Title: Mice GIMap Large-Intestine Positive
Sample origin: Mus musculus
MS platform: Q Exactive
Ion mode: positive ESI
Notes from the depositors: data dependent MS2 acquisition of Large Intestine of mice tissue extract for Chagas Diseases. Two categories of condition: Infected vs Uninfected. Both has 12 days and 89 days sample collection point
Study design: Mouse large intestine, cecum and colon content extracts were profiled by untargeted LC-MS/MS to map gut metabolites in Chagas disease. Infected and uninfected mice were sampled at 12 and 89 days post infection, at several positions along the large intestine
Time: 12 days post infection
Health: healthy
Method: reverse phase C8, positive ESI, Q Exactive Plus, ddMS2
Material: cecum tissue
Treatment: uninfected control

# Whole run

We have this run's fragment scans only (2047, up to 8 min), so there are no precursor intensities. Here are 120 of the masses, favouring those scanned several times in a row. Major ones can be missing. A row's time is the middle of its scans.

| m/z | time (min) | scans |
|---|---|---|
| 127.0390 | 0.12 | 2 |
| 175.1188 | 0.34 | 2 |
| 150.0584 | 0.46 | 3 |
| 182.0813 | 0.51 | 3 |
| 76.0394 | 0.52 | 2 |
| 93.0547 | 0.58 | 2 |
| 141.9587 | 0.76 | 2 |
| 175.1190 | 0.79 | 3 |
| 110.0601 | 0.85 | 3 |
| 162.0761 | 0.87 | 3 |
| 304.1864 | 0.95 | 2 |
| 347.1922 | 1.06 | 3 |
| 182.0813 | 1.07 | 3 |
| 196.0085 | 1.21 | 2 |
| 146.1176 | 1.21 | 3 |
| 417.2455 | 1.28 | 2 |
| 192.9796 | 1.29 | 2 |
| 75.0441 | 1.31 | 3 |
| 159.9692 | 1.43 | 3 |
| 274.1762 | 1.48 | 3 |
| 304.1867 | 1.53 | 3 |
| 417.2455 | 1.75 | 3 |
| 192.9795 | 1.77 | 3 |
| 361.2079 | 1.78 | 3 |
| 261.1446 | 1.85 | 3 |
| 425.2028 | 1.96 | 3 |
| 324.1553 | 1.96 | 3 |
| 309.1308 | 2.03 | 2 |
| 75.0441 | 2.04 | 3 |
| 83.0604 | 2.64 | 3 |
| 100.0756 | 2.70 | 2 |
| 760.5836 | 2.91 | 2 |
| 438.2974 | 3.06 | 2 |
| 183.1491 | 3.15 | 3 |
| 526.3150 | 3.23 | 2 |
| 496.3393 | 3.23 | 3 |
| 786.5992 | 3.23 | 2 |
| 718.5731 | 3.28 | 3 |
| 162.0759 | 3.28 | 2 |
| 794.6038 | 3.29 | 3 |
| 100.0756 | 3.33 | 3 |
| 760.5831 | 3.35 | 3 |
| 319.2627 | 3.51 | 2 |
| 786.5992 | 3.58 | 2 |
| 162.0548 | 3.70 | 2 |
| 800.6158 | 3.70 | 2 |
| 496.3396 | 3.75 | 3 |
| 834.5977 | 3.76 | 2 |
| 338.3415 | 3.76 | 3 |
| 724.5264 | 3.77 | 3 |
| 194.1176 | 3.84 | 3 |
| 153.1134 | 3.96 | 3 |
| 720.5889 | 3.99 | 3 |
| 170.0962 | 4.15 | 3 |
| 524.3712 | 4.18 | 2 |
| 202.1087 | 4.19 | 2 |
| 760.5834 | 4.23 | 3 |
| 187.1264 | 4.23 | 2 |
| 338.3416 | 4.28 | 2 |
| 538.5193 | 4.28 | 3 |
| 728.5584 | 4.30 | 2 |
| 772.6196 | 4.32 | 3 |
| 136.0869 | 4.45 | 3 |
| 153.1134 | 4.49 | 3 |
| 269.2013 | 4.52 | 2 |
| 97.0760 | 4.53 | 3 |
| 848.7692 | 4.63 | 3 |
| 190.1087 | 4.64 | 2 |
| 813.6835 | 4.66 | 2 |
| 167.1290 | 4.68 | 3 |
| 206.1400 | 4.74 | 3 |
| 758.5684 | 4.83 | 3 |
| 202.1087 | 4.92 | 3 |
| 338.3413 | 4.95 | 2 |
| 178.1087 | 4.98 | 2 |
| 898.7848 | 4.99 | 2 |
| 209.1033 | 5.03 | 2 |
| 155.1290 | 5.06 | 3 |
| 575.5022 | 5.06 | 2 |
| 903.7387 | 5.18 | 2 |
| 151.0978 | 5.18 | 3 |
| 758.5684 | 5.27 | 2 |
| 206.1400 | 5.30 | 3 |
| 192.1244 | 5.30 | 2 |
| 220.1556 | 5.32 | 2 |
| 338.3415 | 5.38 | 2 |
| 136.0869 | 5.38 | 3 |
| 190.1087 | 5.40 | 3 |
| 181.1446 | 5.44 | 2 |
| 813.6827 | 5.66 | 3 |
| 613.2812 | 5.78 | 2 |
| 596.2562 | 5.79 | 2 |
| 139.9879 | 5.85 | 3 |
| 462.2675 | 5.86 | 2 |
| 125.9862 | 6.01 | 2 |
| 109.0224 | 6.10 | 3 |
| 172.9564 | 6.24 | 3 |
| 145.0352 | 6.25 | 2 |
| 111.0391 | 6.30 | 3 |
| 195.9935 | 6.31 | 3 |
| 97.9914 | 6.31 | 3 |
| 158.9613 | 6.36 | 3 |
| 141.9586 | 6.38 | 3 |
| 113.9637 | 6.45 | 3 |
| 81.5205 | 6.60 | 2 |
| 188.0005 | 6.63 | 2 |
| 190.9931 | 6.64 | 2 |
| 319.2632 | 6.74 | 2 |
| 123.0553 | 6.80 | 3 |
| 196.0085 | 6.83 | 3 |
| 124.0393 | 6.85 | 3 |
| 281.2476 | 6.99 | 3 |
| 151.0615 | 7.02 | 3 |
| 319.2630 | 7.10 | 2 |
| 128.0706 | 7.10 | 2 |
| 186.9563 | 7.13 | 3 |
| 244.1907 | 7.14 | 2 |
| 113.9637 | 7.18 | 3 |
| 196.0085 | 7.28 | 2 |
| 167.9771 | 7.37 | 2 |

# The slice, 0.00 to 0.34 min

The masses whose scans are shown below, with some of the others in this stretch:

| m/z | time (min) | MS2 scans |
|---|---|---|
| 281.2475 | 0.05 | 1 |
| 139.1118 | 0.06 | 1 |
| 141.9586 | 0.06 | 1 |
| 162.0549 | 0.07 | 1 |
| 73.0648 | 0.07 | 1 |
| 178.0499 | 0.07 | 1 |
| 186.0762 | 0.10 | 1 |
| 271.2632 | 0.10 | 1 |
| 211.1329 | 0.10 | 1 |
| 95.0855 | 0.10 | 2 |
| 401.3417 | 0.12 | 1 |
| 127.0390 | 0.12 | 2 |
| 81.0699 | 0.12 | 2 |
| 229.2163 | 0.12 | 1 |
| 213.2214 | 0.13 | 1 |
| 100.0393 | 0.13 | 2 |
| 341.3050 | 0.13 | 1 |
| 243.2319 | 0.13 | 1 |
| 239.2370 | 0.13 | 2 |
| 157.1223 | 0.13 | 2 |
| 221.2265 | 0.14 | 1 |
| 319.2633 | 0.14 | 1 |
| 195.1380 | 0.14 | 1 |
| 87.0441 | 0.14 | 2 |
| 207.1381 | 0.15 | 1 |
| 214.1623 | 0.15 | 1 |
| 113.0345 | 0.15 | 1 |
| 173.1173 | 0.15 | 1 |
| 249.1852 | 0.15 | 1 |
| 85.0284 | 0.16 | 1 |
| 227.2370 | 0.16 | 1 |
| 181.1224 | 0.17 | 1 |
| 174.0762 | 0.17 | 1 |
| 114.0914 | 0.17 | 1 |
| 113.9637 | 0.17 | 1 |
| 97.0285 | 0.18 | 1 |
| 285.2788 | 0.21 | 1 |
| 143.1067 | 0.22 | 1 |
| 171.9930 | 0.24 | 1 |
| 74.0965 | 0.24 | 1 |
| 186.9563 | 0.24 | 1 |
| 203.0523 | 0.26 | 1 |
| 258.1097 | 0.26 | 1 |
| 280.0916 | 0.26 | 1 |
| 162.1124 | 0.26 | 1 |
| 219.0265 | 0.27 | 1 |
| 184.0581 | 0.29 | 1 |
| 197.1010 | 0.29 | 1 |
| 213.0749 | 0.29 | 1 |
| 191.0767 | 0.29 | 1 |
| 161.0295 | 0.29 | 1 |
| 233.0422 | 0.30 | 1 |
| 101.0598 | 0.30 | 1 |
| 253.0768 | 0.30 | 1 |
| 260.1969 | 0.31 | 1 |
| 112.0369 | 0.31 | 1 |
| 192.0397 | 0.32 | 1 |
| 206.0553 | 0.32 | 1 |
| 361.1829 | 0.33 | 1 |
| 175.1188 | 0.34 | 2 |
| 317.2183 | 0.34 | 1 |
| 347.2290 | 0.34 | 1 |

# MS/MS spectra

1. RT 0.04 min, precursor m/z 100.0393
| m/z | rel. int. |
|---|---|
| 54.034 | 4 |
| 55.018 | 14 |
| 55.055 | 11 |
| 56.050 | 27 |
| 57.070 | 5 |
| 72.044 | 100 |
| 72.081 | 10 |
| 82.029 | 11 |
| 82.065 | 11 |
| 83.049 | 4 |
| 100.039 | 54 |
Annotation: Tentatively Succinimide, O=C1CCC(=O)N1 (C4H5NO2, [M+H]+). Confidence 0.56.
Ranked candidates for C4H5NO2 [M+H]+:
  56% Succinimide, O=C1CCC(=O)N1
  12% 5-iminooxolan-2-one, N=C1CCC(=O)O1
  32% something else
Peak formulas, by exact mass:
  54.034 = C3H4N+ loss of CH2O2
  55.018 = C3H3O+ loss of CH3NO
  56.050 = C3H6N+ loss of CO2
  72.044 = C3H6NO+ loss of CO
  82.029 = C4H4NO+ loss of H2O
  100.039 = C4H6NO2+ precursor

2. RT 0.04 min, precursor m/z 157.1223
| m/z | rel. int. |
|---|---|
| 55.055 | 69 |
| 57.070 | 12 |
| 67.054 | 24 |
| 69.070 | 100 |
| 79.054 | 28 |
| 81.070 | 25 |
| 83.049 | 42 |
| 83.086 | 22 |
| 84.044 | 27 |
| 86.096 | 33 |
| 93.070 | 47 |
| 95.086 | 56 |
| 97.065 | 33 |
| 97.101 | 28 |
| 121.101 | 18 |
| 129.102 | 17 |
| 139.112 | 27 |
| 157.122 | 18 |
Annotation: Precursor loses H2O to 139.112, 2 H2O to 121.101, C2H4O2 to 97.101. Small ions: 139.112 C9H15O+, 129.102 C6H13N2O+, 97.101 C7H13+, 97.065 C6H9O+, 95.086 C7H11+, 86.096 C5H12N+, 84.044 C4H6NO+, 83.086 C6H11+, 83.049 C5H7O+, 81.070 C6H9+, 69.070 C5H9+, 67.054 C5H7+, 57.070 C4H9+, 55.055 C4H7+. No confident formula. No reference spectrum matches.

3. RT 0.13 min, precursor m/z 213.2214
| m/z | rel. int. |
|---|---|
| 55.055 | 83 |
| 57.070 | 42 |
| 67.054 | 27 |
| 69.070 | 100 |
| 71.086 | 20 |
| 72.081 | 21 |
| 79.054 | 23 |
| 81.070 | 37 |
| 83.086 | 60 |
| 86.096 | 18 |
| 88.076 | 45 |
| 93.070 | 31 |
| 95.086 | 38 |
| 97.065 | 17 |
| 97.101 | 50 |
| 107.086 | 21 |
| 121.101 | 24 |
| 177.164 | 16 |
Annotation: Small ions: 97.101 C7H13+, 83.086 C6H11+, 71.086 C5H11+, 69.070 C5H9+, 57.070 C4H9+, 55.055 C4H7+. No confident formula. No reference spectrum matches.

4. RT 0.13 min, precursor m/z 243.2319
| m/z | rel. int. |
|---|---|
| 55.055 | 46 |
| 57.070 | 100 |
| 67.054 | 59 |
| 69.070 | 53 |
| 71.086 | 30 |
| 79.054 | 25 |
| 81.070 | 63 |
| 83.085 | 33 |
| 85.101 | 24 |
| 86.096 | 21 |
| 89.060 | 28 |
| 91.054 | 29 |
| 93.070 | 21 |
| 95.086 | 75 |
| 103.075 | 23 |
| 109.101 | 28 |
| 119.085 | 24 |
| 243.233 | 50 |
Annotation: Small ions: 103.075 C5H11O2+, 89.060 C4H9O2+, 85.101 C6H13+, 83.085 C6H11+, 71.086 C5H11+, 69.070 C5H9+, 57.070 C4H9+, 55.055 C4H7+. No confident formula. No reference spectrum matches.

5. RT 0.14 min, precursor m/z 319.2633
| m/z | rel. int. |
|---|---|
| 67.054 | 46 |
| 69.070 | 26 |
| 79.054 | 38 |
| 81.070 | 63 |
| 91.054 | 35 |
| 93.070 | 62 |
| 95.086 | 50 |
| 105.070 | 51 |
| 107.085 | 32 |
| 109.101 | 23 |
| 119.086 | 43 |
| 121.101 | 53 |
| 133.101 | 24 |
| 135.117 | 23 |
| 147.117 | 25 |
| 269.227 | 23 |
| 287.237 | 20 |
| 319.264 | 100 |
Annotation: Tentatively the lipid FA 20:3;O methyl ester (C21H36O3, [M+H-H2O]+). Confidence 0.73.
Peak formulas, by exact mass:
  67.054 = C5H7+
  69.070 = C5H9+
  79.054 = C6H7+
  81.070 = C6H9+
  91.054 = C7H7+
  93.070 = C7H9+
  95.086 = C7H11+
  105.070 = C8H9+
  107.085 = C8H11+
  109.101 = C8H13+
  119.086 = C9H11+
  121.101 = C9H13+
  133.101 = C10H13+
  135.117 = C10H15+
  147.117 = C11H15+
  269.227 = C20H29+
  287.237 = C20H31O+ loss of CH4O
  319.264 = C21H35O2+ precursor

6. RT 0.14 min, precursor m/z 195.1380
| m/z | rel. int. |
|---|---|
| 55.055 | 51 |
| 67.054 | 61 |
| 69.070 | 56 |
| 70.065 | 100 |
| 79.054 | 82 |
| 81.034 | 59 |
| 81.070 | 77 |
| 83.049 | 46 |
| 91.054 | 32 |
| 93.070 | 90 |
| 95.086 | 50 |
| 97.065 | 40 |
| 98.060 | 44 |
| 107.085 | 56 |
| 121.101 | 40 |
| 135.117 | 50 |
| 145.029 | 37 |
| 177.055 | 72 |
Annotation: Precursor loses C2H4O2 to 135.117. Small ions: 135.117 C10H15+, 121.101 C9H13+, 107.085 C8H11+, 97.065 C6H9O+, 95.086 C7H11+, 93.070 C7H9+, 91.054 C7H7+, 83.049 C5H7O+, 81.070 C6H9+, 81.034 C5H5O+, 79.054 C6H7+, 69.070 C5H9+, 67.054 C5H7+, 55.055 C4H7+. No confident formula. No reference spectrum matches.

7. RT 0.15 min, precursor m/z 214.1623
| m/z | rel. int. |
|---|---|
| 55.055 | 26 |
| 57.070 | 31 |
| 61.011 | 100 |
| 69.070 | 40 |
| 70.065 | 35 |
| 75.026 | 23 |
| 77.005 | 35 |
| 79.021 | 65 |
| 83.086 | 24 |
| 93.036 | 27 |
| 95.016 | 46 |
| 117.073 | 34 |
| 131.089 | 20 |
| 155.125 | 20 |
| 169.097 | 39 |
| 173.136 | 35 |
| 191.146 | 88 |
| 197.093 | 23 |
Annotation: Ion formula probably C12H24NS+. The call may need more than this one scan. Confidence 0.67.
Peak formulas, by exact mass:
  55.055 = C4H7+
  57.070 = C4H9+
  61.011 = C2H5S+
  69.070 = C5H9+
  70.065 = C4H8N+
  75.026 = C3H7S+
  83.086 = C6H11+
  117.073 = C6H13S+ loss of C6H11N
  131.089 = C7H15S+ loss of C5H9N
  173.136 = C10H21S+ loss of C2H3N

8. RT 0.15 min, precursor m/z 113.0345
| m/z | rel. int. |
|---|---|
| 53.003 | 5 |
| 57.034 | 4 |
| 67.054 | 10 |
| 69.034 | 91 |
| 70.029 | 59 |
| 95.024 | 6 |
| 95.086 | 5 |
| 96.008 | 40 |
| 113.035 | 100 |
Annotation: Ion formula C4H5N2O2+; adduct and structure open.

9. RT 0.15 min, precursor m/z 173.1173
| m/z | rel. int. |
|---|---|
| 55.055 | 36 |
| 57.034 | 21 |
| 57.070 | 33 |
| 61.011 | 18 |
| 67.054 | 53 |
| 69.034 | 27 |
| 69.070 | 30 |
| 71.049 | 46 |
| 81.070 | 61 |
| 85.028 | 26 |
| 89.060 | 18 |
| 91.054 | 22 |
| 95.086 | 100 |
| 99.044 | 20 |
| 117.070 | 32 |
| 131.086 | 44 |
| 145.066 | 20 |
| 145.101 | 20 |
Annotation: Small ions: 99.044 C5H7O2+, 95.086 C7H11+, 89.060 C4H9O2+, 85.028 C4H5O2+, 81.070 C6H9+, 71.049 C4H7O+, 69.070 C5H9+, 69.034 C4H5O+, 67.054 C5H7+, 57.070 C4H9+, 57.034 C3H5O+, 55.055 C4H7+. No confident formula. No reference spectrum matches.

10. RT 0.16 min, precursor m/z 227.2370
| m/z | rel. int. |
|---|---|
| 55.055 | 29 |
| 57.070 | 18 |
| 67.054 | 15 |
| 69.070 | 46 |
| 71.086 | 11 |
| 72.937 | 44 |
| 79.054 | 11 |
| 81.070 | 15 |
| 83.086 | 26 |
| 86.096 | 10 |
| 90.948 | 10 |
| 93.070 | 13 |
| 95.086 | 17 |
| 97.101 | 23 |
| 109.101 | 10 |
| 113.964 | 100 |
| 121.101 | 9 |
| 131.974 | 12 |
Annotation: Small ions: 97.101 C7H13+, 83.086 C6H11+, 71.086 C5H11+, 69.070 C5H9+, 57.070 C4H9+, 55.055 C4H7+. No confident formula. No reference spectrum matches.

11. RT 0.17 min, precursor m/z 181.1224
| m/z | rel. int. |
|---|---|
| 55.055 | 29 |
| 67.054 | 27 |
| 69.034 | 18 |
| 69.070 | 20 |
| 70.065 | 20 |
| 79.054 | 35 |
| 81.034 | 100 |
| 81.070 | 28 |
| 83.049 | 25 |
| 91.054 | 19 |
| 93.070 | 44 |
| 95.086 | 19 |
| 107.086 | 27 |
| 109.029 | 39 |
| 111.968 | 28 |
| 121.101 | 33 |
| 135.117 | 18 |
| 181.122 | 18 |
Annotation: Precursor loses CH2O2 to 135.117, C2H4O2 to 121.101. Small ions: 135.117 C10H15+, 121.101 C9H13+, 109.029 C6H5O2+, 107.086 C8H11+, 95.086 C7H11+, 93.070 C7H9+, 91.054 C7H7+, 83.049 C5H7O+, 81.070 C6H9+, 81.034 C5H5O+, 79.054 C6H7+, 69.070 C5H9+, 69.034 C4H5O+, 67.054 C5H7+, 55.055 C4H7+. No confident formula. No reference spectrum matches.

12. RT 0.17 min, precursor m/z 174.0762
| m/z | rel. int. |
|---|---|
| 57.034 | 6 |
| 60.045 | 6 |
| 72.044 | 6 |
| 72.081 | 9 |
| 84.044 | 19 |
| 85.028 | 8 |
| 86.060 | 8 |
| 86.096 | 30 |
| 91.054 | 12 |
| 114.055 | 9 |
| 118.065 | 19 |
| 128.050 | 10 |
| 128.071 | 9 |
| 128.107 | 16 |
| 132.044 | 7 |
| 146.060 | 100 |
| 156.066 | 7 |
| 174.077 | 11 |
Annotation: Ion formula C7H12NO4+; adduct and structure open.

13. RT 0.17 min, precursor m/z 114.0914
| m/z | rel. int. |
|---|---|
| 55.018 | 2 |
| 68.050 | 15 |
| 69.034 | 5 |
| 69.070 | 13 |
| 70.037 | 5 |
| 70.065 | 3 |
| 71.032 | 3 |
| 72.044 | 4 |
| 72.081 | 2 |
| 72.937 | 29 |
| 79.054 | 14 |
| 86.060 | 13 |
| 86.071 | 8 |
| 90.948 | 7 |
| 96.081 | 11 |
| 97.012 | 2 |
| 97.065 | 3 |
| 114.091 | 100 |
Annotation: Tentatively Caprolactam, OC1=NCCCCC1 (C6H11NO, [M+H]+). Confidence 0.68.
Ranked candidates:
  68% Caprolactam, OC1=NCCCCC1 as [M+H]+
  4% Aminocaproic acid, NCCCCCC(=O)O as [M+H-H2O]+
  28% something else
Peak formulas, by exact mass:
  55.018 = C3H3O+ loss of C3H9N
  68.050 = C4H6N+ loss of C2H6O
  69.034 = C4H5O+ loss of C2H7N
  69.070 = C5H9+ loss of CH3NO
  70.065 = C4H8N+ loss of C2H4O
  72.044 = C3H6NO+ loss of C3H6
  72.081 = C4H10N+ loss of C2H2O
  79.054 = C6H7+ loss of H2O + NH3
  86.060 = C4H8NO+ loss of C2H4
  96.081 = C6H10N+ loss of H2O
  97.065 = C6H9O+ loss of NH3
  114.091 = C6H12NO+ precursor

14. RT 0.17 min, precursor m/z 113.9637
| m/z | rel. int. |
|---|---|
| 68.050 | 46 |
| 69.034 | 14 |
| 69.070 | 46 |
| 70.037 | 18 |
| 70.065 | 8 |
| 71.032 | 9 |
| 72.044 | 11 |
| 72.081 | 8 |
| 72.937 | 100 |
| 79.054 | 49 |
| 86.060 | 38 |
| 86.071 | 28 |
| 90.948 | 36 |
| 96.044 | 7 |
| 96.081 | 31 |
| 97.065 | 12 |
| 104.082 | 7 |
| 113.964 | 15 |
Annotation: Probably not a sample metabolite as such: iron adduct ion, FeC2H4NO+. Confidence 0.97.

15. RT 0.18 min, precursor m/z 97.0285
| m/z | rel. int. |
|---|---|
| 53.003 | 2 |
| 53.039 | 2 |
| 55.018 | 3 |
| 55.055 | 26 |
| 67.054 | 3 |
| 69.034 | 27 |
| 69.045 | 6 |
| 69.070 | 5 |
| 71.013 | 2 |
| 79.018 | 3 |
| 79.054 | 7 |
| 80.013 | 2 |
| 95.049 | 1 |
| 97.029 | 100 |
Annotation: Ion C5H5O2+, likely [M+H]+ of C5H4O2; structure open.

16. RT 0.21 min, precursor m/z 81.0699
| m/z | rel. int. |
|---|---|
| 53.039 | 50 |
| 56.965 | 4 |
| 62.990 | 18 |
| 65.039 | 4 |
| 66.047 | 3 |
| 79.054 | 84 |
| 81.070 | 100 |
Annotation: Ion formula C6H9+; adduct and structure open.

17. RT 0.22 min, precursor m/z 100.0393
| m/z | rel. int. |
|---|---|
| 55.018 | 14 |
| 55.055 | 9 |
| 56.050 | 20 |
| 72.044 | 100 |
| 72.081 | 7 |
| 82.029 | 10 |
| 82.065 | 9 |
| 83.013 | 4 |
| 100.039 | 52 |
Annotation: Tentatively Succinimide, O=C1CCC(=O)N1 (C4H5NO2, [M+H]+). Confidence 0.56.
Ranked candidates for C4H5NO2 [M+H]+:
  56% Succinimide, O=C1CCC(=O)N1
  12% 5-iminooxolan-2-one, N=C1CCC(=O)O1
  32% something else
Peak formulas, by exact mass:
  55.018 = C3H3O+ loss of CH3NO
  56.050 = C3H6N+ loss of CO2
  72.044 = C3H6NO+ loss of CO
  82.029 = C4H4NO+ loss of H2O
  83.013 = C4H3O2+ loss of NH3
  100.039 = C4H6NO2+ precursor

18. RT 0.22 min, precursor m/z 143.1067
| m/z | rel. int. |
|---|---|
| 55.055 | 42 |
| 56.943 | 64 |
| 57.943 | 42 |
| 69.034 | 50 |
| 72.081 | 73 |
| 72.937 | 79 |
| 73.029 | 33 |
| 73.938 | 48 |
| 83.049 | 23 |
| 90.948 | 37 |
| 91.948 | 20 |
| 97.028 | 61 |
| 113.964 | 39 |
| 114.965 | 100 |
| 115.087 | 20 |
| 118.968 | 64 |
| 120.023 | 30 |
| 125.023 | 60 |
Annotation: Small ions: 115.087 C5H11N2O+, 83.049 C5H7O+, 73.029 C3H5O2+, 72.081 C4H10N+, 69.034 C4H5O+, 55.055 C4H7+. No confident formula. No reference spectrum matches.

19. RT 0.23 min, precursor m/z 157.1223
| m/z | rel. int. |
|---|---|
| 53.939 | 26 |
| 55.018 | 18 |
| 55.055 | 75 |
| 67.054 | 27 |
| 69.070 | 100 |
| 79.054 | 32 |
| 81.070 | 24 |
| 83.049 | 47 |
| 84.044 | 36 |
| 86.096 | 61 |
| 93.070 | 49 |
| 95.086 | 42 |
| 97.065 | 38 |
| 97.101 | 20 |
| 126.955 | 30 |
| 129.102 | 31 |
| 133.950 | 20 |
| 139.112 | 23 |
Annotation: Precursor loses H2O to 139.112, C2H4O2 to 97.101. Small ions: 139.112 C9H15O+, 129.102 C6H13N2O+, 97.101 C7H13+, 97.065 C6H9O+, 95.086 C7H11+, 86.096 C5H12N+, 84.044 C4H6NO+, 83.049 C5H7O+, 81.070 C6H9+, 69.070 C5H9+, 67.054 C5H7+, 55.055 C4H7+, 55.018 C3H3O+. No confident formula. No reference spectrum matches.

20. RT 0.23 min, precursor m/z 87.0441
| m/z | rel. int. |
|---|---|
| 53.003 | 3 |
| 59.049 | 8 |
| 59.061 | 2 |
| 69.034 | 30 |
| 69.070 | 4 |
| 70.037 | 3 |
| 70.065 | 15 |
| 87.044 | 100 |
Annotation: Precursor loses H2O to 69.034, CO to 59.049. Small ions: 69.034 C4H5O+, 59.049 C3H7O+. No confident formula. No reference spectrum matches.

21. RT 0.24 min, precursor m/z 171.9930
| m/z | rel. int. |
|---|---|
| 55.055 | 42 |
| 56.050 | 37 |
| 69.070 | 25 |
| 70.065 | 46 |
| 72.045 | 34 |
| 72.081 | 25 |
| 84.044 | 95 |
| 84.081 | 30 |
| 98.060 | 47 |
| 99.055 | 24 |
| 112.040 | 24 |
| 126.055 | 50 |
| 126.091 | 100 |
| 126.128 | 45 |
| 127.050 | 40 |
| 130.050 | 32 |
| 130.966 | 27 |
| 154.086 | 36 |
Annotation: Probably not a sample metabolite as such: iron adduct ion, FeC4H8N2O2+. A better scan would help confirm this. Confidence 0.83.

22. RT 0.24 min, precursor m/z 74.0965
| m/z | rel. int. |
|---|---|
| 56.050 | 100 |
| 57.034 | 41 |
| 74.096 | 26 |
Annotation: Ion formula probably C4H12N+.

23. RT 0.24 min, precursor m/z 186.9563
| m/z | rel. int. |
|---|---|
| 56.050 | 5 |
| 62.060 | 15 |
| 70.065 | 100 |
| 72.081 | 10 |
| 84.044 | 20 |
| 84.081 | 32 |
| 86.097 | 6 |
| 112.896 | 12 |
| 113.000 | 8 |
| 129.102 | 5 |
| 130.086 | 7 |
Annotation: Reads as inorganic or metal-containing ion. A better scan would help confirm this. Confidence 0.78.

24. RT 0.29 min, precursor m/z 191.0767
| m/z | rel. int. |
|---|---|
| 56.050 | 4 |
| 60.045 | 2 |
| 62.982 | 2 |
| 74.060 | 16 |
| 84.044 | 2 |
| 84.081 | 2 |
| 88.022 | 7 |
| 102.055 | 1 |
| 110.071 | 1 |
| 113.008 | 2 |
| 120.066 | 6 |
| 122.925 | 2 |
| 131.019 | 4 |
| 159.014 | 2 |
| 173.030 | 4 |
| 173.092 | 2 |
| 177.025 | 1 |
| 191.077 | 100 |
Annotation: Small ions: 120.066 C4H10NO3+, 60.045 C2H6NO+. No confident formula. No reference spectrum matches.

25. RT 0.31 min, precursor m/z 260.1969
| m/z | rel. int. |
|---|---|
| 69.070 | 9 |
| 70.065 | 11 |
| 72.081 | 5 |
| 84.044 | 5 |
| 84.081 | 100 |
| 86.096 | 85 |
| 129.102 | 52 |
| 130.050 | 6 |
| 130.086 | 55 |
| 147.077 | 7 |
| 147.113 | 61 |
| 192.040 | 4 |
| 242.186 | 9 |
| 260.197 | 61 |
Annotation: Ion C12H26N3O3+, likely [M+H]+ of C12H25N3O3; structure open. Confidence 0.98. Likely class: Carboxylic acids and derivatives.
Ranked candidates for C12H25N3O3 [M+H]+:
  20% isoleucyl-lysine, CCC(C)C(N)C(=O)NC(CCCCN)C(=O)O
  12% leucyllysine, CC(C)CC(N)C(=O)NC(CCCCN)C(=O)O
  68% something else
Peak formulas, by exact mass:
  69.070 = C5H9+
  70.065 = C4H8N+
  72.081 = C4H10N+
  84.044 = C4H6NO+
  84.081 = C5H10N+
  86.096 = C5H12N+
  129.102 = C6H13N2O+
  130.050 = C5H8NO3+
  130.086 = C6H12NO2+
  147.077 = C5H11N2O3+
  147.113 = C6H15N2O2+
  242.186 = C12H24N3O2+ loss of H2O
  260.197 = C12H26N3O3+ precursor

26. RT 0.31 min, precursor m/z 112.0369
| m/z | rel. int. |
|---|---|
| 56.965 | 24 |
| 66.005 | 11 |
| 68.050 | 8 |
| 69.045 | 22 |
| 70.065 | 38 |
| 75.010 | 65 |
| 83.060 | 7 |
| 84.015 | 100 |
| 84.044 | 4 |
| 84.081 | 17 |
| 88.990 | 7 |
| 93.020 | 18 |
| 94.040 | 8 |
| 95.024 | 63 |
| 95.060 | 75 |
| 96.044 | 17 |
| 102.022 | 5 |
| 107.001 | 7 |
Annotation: Ion formula probably C3H7NNaO2+. Possibly formed in the source.

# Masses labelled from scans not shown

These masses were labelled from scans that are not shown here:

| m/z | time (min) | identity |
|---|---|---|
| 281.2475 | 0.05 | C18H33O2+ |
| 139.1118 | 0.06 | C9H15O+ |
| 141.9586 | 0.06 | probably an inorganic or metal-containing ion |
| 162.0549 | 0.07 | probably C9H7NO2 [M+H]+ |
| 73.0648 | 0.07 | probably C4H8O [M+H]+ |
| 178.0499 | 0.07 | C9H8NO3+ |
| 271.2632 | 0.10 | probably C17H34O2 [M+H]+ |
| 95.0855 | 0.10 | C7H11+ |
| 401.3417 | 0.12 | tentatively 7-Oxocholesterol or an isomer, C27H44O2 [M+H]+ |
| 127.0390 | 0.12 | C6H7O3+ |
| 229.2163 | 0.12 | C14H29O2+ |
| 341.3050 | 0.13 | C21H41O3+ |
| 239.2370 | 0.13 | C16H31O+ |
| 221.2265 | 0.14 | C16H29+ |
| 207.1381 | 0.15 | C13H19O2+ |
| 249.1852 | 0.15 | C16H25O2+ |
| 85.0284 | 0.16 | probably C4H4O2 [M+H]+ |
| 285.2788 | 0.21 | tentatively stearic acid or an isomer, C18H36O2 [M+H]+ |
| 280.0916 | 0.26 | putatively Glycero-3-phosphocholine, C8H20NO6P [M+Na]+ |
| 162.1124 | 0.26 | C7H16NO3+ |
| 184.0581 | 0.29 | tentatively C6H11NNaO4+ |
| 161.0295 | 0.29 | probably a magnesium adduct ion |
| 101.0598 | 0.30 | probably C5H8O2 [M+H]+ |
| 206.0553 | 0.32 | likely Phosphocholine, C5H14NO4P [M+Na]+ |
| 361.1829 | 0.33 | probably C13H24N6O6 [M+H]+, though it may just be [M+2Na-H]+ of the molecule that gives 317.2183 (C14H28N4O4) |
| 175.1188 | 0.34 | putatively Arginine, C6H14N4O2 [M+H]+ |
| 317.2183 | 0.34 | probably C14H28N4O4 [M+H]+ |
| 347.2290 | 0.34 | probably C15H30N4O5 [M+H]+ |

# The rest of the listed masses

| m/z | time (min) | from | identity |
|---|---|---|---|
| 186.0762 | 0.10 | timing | probably [2M+NH4]+ of the molecule that gives 85.0284 (C4H4O2) |
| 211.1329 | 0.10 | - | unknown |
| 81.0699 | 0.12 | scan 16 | probably C6H9+ |
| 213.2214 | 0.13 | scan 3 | unknown |
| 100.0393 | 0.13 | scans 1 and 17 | tentatively Succinimide, C4H5NO2 [M+H]+ |
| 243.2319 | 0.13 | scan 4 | unknown |
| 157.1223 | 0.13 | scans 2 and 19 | unknown |
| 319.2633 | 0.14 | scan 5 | tentatively FA 20:3;O methyl ester, C21H36O3 [M+H-H2O]+ |
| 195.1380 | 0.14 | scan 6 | unknown |
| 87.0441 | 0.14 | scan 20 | unknown |
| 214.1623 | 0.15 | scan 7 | tentatively C12H24NS+ |
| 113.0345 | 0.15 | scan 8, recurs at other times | probably C4H5N2O2+ (perhaps background, or a peak's tail) |
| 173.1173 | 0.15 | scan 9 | unknown |
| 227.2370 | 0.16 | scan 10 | unknown |
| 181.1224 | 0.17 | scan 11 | unknown |
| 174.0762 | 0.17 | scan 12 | probably C7H12NO4+ |
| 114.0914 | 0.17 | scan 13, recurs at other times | tentatively Caprolactam, C6H11NO [M+H]+, usually a lab contaminant (perhaps background, or a peak's tail) |
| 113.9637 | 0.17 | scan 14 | probably an iron adduct ion |
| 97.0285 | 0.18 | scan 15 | probably C5H4O2 [M+H]+ |
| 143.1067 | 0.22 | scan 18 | unknown |
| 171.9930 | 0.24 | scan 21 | probably an iron adduct ion |
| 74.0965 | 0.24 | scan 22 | tentatively C4H12N+ |
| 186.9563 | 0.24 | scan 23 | probably an inorganic or metal-containing ion |
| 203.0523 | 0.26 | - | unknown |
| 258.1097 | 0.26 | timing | probably [M+H]+ of the molecule that gives 280.0916 (putatively Glycero-3-phosphocholine) |
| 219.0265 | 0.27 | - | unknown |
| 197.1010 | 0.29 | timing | probably [M+Na]+ of the molecule that gives 175.1188 (putatively Arginine) |
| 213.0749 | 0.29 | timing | probably [M+K]+ of the molecule that gives 175.1188 (putatively Arginine) |
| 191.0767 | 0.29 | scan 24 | unknown |
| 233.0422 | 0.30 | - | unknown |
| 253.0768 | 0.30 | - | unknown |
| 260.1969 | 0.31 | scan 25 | probably C12H25N3O3 [M+H]+ |
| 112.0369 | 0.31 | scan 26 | tentatively C3H7NNaO2+ |
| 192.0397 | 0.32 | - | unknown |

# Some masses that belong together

- At 0.16 min, 2 masses probably come from one molecule, C4H4O2: 85.0284 [M+H]+ and 186.0762 [2M+NH4]+.
- At 0.26 min, 2 masses probably come from one molecule, putatively Glycero-3-phosphocholine (C8H20NO6P): 280.0916 [M+Na]+ and 258.1097 [M+H]+.
- At 0.34 min, 3 masses probably come from one molecule, putatively Arginine (C6H14N4O2): 175.1188 [M+H]+, 197.1010 [M+Na]+ and 213.0749 [M+K]+.